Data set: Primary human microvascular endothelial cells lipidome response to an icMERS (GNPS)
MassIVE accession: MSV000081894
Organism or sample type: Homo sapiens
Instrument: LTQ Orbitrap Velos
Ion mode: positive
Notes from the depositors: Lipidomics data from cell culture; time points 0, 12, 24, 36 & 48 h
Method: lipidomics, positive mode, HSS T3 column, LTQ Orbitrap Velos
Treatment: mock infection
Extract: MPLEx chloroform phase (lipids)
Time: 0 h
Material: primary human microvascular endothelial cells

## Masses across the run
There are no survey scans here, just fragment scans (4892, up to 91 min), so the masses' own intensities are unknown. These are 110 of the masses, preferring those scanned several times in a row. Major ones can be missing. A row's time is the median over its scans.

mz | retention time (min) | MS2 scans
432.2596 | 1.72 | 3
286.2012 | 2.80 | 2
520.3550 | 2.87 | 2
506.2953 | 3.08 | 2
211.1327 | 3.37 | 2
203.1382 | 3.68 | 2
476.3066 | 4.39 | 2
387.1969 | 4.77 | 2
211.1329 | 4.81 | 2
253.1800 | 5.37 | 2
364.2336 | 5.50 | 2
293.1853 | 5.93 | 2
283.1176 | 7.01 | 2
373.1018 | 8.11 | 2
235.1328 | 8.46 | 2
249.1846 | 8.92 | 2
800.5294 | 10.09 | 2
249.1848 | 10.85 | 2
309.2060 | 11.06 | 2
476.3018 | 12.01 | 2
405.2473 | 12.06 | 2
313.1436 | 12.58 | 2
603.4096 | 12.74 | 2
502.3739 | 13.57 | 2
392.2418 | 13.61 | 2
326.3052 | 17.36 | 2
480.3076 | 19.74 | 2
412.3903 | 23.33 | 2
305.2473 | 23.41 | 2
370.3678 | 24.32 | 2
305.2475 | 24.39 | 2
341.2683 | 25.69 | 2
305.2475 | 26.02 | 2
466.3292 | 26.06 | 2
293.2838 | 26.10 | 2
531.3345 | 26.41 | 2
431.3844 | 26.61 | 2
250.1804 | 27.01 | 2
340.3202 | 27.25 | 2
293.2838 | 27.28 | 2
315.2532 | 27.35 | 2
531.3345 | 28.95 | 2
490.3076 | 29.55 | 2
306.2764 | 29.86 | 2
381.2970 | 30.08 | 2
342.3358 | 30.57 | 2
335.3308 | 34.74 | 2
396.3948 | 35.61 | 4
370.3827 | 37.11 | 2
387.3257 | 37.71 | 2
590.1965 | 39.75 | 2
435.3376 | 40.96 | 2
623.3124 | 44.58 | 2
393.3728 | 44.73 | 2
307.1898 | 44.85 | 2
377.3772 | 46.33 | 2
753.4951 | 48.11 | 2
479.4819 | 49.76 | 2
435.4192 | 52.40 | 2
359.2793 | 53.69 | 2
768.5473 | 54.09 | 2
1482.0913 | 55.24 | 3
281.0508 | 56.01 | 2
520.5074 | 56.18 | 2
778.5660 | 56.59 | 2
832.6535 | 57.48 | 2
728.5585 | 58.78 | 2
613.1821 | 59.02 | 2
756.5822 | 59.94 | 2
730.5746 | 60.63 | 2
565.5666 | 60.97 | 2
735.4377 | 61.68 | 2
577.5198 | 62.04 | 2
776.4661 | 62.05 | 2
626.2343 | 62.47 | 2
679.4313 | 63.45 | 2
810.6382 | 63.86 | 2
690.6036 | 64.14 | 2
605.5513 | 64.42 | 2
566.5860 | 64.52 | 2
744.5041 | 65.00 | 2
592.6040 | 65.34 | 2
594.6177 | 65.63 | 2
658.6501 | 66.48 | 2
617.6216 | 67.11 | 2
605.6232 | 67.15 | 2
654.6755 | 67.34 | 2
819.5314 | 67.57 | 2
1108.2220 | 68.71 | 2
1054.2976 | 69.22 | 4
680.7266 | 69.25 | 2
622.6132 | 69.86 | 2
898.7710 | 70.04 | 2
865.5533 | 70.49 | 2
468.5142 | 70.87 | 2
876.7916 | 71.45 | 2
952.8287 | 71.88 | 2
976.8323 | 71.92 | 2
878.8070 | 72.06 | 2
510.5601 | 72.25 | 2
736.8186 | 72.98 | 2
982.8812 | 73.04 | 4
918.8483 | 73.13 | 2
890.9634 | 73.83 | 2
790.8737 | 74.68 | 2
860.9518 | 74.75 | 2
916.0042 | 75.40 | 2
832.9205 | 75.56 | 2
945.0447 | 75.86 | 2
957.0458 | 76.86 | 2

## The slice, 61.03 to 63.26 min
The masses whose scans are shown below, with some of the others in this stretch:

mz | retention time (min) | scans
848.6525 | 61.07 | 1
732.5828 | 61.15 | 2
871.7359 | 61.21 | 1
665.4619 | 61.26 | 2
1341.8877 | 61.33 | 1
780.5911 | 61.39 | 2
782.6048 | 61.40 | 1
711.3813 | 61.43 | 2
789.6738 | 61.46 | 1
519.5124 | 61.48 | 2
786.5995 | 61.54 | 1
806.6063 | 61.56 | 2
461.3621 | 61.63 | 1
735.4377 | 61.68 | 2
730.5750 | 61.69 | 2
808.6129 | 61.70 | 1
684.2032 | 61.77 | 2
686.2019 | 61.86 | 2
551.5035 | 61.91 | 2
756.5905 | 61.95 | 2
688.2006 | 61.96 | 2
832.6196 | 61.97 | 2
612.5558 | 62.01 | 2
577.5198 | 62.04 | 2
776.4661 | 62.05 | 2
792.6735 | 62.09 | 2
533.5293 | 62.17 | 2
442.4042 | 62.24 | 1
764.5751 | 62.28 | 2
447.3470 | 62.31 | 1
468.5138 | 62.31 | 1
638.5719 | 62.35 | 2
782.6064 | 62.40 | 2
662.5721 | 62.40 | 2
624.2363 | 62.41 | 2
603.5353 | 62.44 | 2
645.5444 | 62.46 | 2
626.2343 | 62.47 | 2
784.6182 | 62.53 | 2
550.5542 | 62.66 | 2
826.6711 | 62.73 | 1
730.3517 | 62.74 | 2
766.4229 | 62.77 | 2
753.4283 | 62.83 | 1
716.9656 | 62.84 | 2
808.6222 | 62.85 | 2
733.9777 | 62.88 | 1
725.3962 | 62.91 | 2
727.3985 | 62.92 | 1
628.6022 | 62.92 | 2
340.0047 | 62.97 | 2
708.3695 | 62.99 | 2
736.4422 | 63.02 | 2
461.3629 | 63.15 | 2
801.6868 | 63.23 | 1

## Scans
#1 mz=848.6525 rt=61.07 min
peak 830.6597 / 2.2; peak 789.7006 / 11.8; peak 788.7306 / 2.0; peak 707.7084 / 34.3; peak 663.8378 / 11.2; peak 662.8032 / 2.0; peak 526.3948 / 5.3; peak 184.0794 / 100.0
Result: Tentative composition C50H91NO7P+. Some main peaks are unassigned, so the spectrum may be mixed.

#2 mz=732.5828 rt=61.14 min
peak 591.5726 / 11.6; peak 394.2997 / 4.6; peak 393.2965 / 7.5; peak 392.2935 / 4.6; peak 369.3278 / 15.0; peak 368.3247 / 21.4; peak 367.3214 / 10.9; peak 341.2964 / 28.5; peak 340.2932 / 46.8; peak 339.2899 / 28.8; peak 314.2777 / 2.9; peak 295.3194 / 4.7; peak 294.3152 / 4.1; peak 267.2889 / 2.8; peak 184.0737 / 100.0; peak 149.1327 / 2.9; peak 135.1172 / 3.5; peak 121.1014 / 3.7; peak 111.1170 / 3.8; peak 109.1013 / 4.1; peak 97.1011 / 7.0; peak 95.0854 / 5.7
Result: Small ions: 97.1011 C7H13+, 95.0854 C7H11+.

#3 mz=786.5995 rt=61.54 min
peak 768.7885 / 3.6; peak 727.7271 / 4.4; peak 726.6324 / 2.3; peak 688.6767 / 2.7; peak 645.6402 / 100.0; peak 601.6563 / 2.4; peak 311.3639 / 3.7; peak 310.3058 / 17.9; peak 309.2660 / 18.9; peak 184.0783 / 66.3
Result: The ion is C44H85NO8P+. Likely class: Glycerophospholipids.

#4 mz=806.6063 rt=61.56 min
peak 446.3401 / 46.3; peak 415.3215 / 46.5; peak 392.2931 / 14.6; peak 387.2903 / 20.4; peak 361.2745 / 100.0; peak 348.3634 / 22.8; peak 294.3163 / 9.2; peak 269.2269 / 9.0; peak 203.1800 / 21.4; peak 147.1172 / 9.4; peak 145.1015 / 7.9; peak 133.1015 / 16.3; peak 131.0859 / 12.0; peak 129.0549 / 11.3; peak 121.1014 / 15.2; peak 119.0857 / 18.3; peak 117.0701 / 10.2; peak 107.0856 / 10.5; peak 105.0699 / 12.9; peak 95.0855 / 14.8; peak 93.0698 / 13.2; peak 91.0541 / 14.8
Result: The ion is C47H85NO7P+. Likely class: Glycerophospholipids.
Peak formulas, by exact mass: 446.3401: C24H49NO4P+; 415.3215: C27H43O3+; 392.2931: C20H43NO4P+; 387.2903: C25H39O3+; 361.2745: C23H37O3+; 348.3634: C24H46N+; 294.3163: C20H40N+; 269.2269: C20H29+; 203.1800: C15H23+; 147.1172: C11H15+; 145.1015: C11H13+; 133.1015: C10H13+; 131.0859: C10H11+; 129.0549: C6H9O3+; 121.1014: C9H13+; 119.0857: C9H11+; 117.0701: C9H9+; 107.0856: C8H11+; 105.0699: C8H9+; 95.0855: C7H11+; 93.0698: C7H9+; 91.0541: C7H7+

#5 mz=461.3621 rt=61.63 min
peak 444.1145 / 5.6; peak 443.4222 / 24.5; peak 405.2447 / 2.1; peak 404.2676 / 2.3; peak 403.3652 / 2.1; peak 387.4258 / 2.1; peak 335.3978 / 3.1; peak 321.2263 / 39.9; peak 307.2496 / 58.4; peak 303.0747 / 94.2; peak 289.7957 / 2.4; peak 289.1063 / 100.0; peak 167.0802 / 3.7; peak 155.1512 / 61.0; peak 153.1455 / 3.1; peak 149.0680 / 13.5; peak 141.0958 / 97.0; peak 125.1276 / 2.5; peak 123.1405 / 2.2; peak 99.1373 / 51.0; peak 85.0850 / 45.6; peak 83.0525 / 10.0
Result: The ion is C29H49O4+. A better scan would help confirm this. Some main peaks are unassigned, so the spectrum may be mixed.

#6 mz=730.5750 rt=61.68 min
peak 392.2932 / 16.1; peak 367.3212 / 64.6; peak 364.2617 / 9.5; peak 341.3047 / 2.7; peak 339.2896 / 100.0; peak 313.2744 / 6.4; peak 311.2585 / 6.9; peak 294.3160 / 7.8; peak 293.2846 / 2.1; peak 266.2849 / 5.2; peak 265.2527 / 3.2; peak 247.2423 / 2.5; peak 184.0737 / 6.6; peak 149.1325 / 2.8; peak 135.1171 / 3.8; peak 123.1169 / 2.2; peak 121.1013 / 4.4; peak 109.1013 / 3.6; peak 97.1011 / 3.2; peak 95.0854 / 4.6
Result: The ion is C41H81NO7P+. Likely class: Glycerophospholipids.
Peak formulas, by exact mass: 392.2932: C20H43NO4P+; 367.3212: C23H43O3+; 364.2617: C18H39NO4P+; 339.2896: C21H39O3+; 313.2744: C19H37O3+; 311.2585: C19H35O3+; 294.3160: C20H40N+; 266.2849: C18H36N+; 184.0737: C5H15NO4P+; 121.1013: C9H13+; 95.0854: C7H11+

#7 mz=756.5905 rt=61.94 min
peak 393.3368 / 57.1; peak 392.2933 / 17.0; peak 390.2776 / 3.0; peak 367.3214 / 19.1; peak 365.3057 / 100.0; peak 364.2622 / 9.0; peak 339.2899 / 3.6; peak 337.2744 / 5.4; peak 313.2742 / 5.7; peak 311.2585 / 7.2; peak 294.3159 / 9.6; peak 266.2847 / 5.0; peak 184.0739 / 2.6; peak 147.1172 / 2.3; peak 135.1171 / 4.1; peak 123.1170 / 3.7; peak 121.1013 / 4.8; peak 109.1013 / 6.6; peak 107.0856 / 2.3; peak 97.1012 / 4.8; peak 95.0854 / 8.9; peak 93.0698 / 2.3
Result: The ion is C43H83NO7P+. Likely class: Glycerophospholipids.
Peak formulas, by exact mass: 393.3368: C25H45O3+; 392.2933: C20H43NO4P+; 367.3214: C23H43O3+; 365.3057: C23H41O3+; 337.2744: C21H37O3+; 313.2742: C19H37O3+; 311.2585: C19H35O3+; 294.3159: C20H40N+; 266.2847: C18H36N+; 135.1171: C10H15+; 121.1013: C9H13+; 109.1013: C8H13+; 97.1012: C7H13+; 95.0854: C7H11+

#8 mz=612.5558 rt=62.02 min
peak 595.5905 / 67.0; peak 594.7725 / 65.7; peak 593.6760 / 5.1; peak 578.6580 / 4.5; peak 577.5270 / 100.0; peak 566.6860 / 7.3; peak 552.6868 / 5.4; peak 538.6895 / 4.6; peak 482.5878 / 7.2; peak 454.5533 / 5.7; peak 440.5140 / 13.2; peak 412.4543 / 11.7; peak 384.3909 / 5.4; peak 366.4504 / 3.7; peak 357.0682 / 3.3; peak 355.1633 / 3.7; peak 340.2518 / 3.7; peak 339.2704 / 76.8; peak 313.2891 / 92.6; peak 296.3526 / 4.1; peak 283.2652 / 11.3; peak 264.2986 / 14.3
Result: Tentative composition C37H74NO5+.

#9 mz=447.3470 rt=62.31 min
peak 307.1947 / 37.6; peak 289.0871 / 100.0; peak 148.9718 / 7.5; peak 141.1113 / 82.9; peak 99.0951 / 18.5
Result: Tentative composition C28H47O4+. Some main peaks are unassigned, so the spectrum may be mixed.

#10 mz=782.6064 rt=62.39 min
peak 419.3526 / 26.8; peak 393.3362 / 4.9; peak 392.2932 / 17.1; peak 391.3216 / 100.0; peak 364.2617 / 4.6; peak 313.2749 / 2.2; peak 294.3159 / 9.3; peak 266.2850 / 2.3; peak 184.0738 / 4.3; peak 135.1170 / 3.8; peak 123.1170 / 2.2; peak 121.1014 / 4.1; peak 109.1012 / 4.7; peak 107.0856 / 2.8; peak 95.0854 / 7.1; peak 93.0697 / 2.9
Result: The ion is C45H85NO7P+. Likely class: Glycerophospholipids.
Peak formulas, by exact mass: 419.3526: C27H47O3+; 393.3362: C25H45O3+; 392.2932: C20H43NO4P+; 391.3216: C25H43O3+; 364.2617: C18H39NO4P+; 294.3159: C20H40N+; 184.0738: C5H15NO4P+; 121.1014: C9H13+; 109.1012: C8H13+; 95.0854: C7H11+

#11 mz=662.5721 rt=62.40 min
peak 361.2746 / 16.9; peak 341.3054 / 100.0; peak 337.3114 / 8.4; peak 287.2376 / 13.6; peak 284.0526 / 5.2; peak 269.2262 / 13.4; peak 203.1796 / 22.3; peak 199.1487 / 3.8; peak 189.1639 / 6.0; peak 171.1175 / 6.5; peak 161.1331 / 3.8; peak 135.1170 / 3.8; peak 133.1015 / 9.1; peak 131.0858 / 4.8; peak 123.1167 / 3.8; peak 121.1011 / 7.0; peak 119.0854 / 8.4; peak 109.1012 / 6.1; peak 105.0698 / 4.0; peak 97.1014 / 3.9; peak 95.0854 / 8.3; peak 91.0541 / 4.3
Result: C41H72O5, seen as [M+NH4]+: DG 18:0_20:4. Class: diacylglycerol.
Peak formulas, by exact mass: 361.2746: C23H37O3+; 341.3054: C21H41O3+; 287.2376: C20H31O+; 269.2262: C20H29+; 203.1796: C15H23+; 199.1487: C15H19+; 189.1639: C14H21+; 171.1175: C13H15+; 161.1331: C12H17+; 135.1170: C10H15+; 133.1015: C10H13+; 131.0858: C10H11+; 123.1167: C9H15+; 121.1011: C9H13+; 119.0854: C9H11+; 109.1012: C8H13+; 105.0698: C8H9+; 97.1014: C7H13+; 95.0854: C7H11+; 91.0541: C7H7+

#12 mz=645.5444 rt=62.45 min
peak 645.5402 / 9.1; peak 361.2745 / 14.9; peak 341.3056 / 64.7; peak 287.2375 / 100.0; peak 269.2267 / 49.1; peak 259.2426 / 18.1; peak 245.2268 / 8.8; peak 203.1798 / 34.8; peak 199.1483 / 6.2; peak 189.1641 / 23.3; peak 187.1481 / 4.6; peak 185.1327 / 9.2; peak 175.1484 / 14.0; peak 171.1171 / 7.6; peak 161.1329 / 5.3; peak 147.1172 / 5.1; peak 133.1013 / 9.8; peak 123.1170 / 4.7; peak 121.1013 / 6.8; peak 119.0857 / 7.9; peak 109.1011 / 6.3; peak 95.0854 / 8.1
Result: Elutes with scan 11, and together they fit one molecule, C41H72O5, as [M+NH4]+ there and [M+H]+ here. So this ion is probably C41H73O5+.
Peak formulas, by exact mass: 645.5402: C41H73O5+ (precursor); 361.2745: C23H37O3+; 341.3056: C21H41O3+; 287.2375: C20H31O+; 269.2267: C20H29+; 259.2426: C19H31+; 245.2268: C18H29+; 203.1798: C15H23+; 199.1483: C15H19+; 189.1641: C14H21+; 187.1481: C14H19+; 185.1327: C14H17+; 175.1484: C13H19+; 171.1171: C13H15+; 161.1329: C12H17+; 147.1172: C11H15+; 133.1013: C10H13+; 123.1170: C9H15+; 121.1013: C9H13+; 119.0857: C9H11+; 109.1011: C8H13+; 95.0854: C7H11+

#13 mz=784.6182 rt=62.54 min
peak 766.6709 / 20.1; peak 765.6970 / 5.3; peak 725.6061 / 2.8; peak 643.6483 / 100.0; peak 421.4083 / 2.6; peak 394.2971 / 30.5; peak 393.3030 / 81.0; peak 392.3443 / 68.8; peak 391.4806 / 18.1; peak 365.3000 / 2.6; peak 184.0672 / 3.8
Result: The ion is C45H87NO7P+. Likely class: Glycerophospholipids. A better scan would help confirm this.
Peak formulas, by exact mass: 394.2971: C23H40NO4+; 393.3030: C27H39NO+•

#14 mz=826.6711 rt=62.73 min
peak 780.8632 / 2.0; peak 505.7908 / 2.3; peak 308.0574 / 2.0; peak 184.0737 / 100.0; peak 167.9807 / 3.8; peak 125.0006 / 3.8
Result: ether phosphatidylcholine; PC O-40:3; C48H92NO7P; [M+H]+.
Peak formulas, by exact mass: 184.0737: C5H15NO4P+

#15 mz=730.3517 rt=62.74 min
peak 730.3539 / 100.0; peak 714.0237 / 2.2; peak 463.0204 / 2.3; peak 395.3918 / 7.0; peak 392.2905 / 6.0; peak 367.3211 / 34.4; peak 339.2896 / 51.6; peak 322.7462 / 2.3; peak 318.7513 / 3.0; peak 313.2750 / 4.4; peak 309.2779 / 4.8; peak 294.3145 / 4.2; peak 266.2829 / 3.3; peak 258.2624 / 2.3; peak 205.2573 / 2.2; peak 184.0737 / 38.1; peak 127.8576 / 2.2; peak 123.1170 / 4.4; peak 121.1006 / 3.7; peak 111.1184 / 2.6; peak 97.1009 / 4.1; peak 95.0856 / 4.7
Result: Small ions: 123.1170 C9H15+, 121.1006 C9H13+, 97.1009 C7H13+, 95.0856 C7H11+.

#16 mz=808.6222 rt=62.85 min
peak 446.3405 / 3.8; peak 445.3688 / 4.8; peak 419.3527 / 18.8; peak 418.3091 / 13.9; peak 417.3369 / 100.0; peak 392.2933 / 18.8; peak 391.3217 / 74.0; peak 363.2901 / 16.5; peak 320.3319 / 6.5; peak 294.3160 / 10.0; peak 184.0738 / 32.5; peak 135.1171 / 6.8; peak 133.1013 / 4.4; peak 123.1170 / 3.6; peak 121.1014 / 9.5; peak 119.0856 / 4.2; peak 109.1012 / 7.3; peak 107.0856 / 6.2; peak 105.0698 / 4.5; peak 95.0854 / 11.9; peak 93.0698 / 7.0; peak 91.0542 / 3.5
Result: The ion is C47H87NO7P+. Likely class: Glycerophospholipids.
Peak formulas, by exact mass: 445.3688: C29H49O3+; 419.3527: C27H47O3+; 417.3369: C27H45O3+; 392.2933: C20H43NO4P+; 391.3217: C25H43O3+; 363.2901: C23H39O3+; 320.3319: C22H42N+; 294.3160: C20H40N+; 184.0738: C5H15NO4P+; 135.1171: C10H15+; 133.1013: C10H13+; 121.1014: C9H13+; 119.0856: C9H11+; 109.1012: C8H13+; 107.0856: C8H11+; 105.0698: C8H9+; 95.0854: C7H11+; 93.0698: C7H9+

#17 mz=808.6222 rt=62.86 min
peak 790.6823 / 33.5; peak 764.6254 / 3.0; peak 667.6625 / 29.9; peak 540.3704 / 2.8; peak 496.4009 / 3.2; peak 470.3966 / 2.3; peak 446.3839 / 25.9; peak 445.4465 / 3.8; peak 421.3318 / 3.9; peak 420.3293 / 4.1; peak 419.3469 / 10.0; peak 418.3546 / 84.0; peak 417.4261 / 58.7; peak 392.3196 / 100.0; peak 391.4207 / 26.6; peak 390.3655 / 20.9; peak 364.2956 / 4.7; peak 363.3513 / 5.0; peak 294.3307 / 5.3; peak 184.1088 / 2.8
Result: Tentatively the lipid PE 42:3 (C47H88NO8P, [M+H-H2O]+).

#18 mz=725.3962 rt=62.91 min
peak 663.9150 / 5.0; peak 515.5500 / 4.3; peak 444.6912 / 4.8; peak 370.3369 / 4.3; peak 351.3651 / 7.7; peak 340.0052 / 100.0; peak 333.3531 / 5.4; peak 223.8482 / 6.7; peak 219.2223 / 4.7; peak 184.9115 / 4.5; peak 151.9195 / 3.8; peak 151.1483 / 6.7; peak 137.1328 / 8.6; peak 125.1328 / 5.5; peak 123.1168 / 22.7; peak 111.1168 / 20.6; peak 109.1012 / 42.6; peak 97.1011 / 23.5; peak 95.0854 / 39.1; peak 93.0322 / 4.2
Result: Small ions: 151.1483 C11H19+, 137.1328 C10H17+, 125.1328 C9H17+, 123.1168 C9H15+, 111.1168 C8H15+, 109.1012 C8H13+, 97.1011 C7H13+, 95.0854 C7H11+.

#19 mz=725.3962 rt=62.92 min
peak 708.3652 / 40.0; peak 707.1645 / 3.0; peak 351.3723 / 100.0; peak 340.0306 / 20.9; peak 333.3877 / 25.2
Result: Formula C40H49FN8O4 ([M+H]+), rings plus double bonds: 20. No structure assigned.
Peak formulas, by exact mass: 708.3652: C40H47FN7O4+ (loss of NH3)

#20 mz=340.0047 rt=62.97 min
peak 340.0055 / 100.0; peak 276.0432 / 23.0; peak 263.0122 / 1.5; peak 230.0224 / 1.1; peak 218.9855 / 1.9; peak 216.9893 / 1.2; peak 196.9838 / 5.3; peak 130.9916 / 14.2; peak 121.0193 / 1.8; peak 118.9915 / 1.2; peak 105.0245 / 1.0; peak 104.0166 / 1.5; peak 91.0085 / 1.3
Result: Ranked ion formulas (unconfirmed): C12H10N3O5S2+ 0.25.

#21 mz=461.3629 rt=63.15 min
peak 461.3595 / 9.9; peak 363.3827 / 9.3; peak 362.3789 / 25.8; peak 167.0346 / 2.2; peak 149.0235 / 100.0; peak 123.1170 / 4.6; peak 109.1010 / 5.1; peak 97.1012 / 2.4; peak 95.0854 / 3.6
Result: Likely formula C29H48O4 ([M+H]+, ion C29H49O4+). Likely class: Benzene and substituted derivatives.
Peak formulas, by exact mass: 461.3595: C29H49O4+ (precursor); 149.0235: C8H5O3+; 123.1170: C9H15+; 109.1010: C8H13+
Possible structures for C29H48O4 [M+H]+ (probability): 1-O-decyl 2-O-undecyl benzene-1,2-dicarboxylate, CCCCCCCCCCCOC(=O)c1ccccc1C(=O)OCCCCCCCCCC 0.19; 2-henicosoxycarbonylbenzoic acid, CCCCCCCCCCCCCCCCCCCCCOC(=O)c1ccccc1C(=O)O 0.07; 1-O-decyl 2-O-(9-methyldecyl) benzene-1,2-dicarboxylate, CCCCCCCCCCOC(=O)c1ccccc1C(=O)OCCCCCCCCC(C)C 0.03; other 0.71

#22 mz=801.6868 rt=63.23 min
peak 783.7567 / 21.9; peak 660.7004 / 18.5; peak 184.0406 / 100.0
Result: Likely the lipid PE-Cer 44:1;O2 (C46H93N2O6P, [M+H]+). A better scan would help confirm this.
Peak formulas, by exact mass: 660.7004: C45H90NO+

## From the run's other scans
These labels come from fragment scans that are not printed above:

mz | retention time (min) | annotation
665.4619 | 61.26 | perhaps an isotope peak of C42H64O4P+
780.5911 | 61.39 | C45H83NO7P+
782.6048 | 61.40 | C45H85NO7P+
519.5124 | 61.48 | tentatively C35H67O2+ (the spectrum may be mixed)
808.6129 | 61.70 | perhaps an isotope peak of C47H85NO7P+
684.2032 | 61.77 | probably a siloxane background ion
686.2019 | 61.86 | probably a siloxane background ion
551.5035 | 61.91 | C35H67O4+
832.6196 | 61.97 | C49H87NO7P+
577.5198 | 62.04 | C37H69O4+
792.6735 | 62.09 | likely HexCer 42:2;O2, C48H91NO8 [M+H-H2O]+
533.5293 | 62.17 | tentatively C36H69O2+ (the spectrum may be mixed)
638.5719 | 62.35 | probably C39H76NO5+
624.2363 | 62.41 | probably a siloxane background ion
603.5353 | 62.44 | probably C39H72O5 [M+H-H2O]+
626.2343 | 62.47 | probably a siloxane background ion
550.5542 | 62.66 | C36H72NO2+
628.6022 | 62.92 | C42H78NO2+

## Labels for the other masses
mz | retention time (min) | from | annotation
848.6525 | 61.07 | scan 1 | tentatively C50H91NO7P+ (the spectrum may be mixed)
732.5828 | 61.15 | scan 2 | unassigned
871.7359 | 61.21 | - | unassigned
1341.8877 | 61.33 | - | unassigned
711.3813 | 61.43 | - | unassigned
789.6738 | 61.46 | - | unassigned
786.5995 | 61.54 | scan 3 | C44H85NO8P+
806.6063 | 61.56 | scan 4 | C47H85NO7P+
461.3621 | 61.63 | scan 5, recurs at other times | probably C29H49O4+ (the spectrum may be mixed) (perhaps background, or a peak's tail)
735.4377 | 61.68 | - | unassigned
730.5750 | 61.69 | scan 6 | C41H81NO7P+
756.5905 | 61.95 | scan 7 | C43H83NO7P+
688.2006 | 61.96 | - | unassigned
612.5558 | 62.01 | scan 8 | tentatively C37H74NO5+
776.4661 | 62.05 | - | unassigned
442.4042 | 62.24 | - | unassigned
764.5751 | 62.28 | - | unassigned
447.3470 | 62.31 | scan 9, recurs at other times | tentatively C28H47O4+ (the spectrum may be mixed) (perhaps background, or a peak's tail)
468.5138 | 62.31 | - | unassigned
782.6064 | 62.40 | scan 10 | C45H85NO7P+
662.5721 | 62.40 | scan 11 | putatively DG 18:0_20:4, C41H72O5 [M+NH4]+
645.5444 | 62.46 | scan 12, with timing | probably [M+H]+ of the molecule that gives 662.5721 (putatively DG 18:0_20:4)
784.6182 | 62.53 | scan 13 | probably C45H87NO7P+
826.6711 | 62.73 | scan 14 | PC O-40:3, C48H92NO7P [M+H]+
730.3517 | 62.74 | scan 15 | unassigned
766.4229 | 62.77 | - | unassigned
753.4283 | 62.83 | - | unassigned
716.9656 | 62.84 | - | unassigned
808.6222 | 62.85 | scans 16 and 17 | tentatively PE 42:3, C47H88NO8P [M+H-H2O]+
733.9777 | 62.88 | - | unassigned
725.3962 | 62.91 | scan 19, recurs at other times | probably C40H49FN8O4 [M+H]+ (perhaps background, or a peak's tail)
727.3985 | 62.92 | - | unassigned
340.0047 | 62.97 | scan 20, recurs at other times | unassigned (perhaps background, or a peak's tail)
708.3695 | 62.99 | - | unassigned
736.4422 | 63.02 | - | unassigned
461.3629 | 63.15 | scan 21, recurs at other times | probably C29H48O4 [M+H]+ (perhaps background, or a peak's tail)
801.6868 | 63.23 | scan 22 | likely PE-Cer 44:1;O2, C46H93N2O6P [M+H]+

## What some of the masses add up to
- At 62.40 min, 2 masses probably come from one molecule, putatively DG 18:0_20:4 (C41H72O5): 662.5721 [M+NH4]+ and 645.5444 [M+H]+.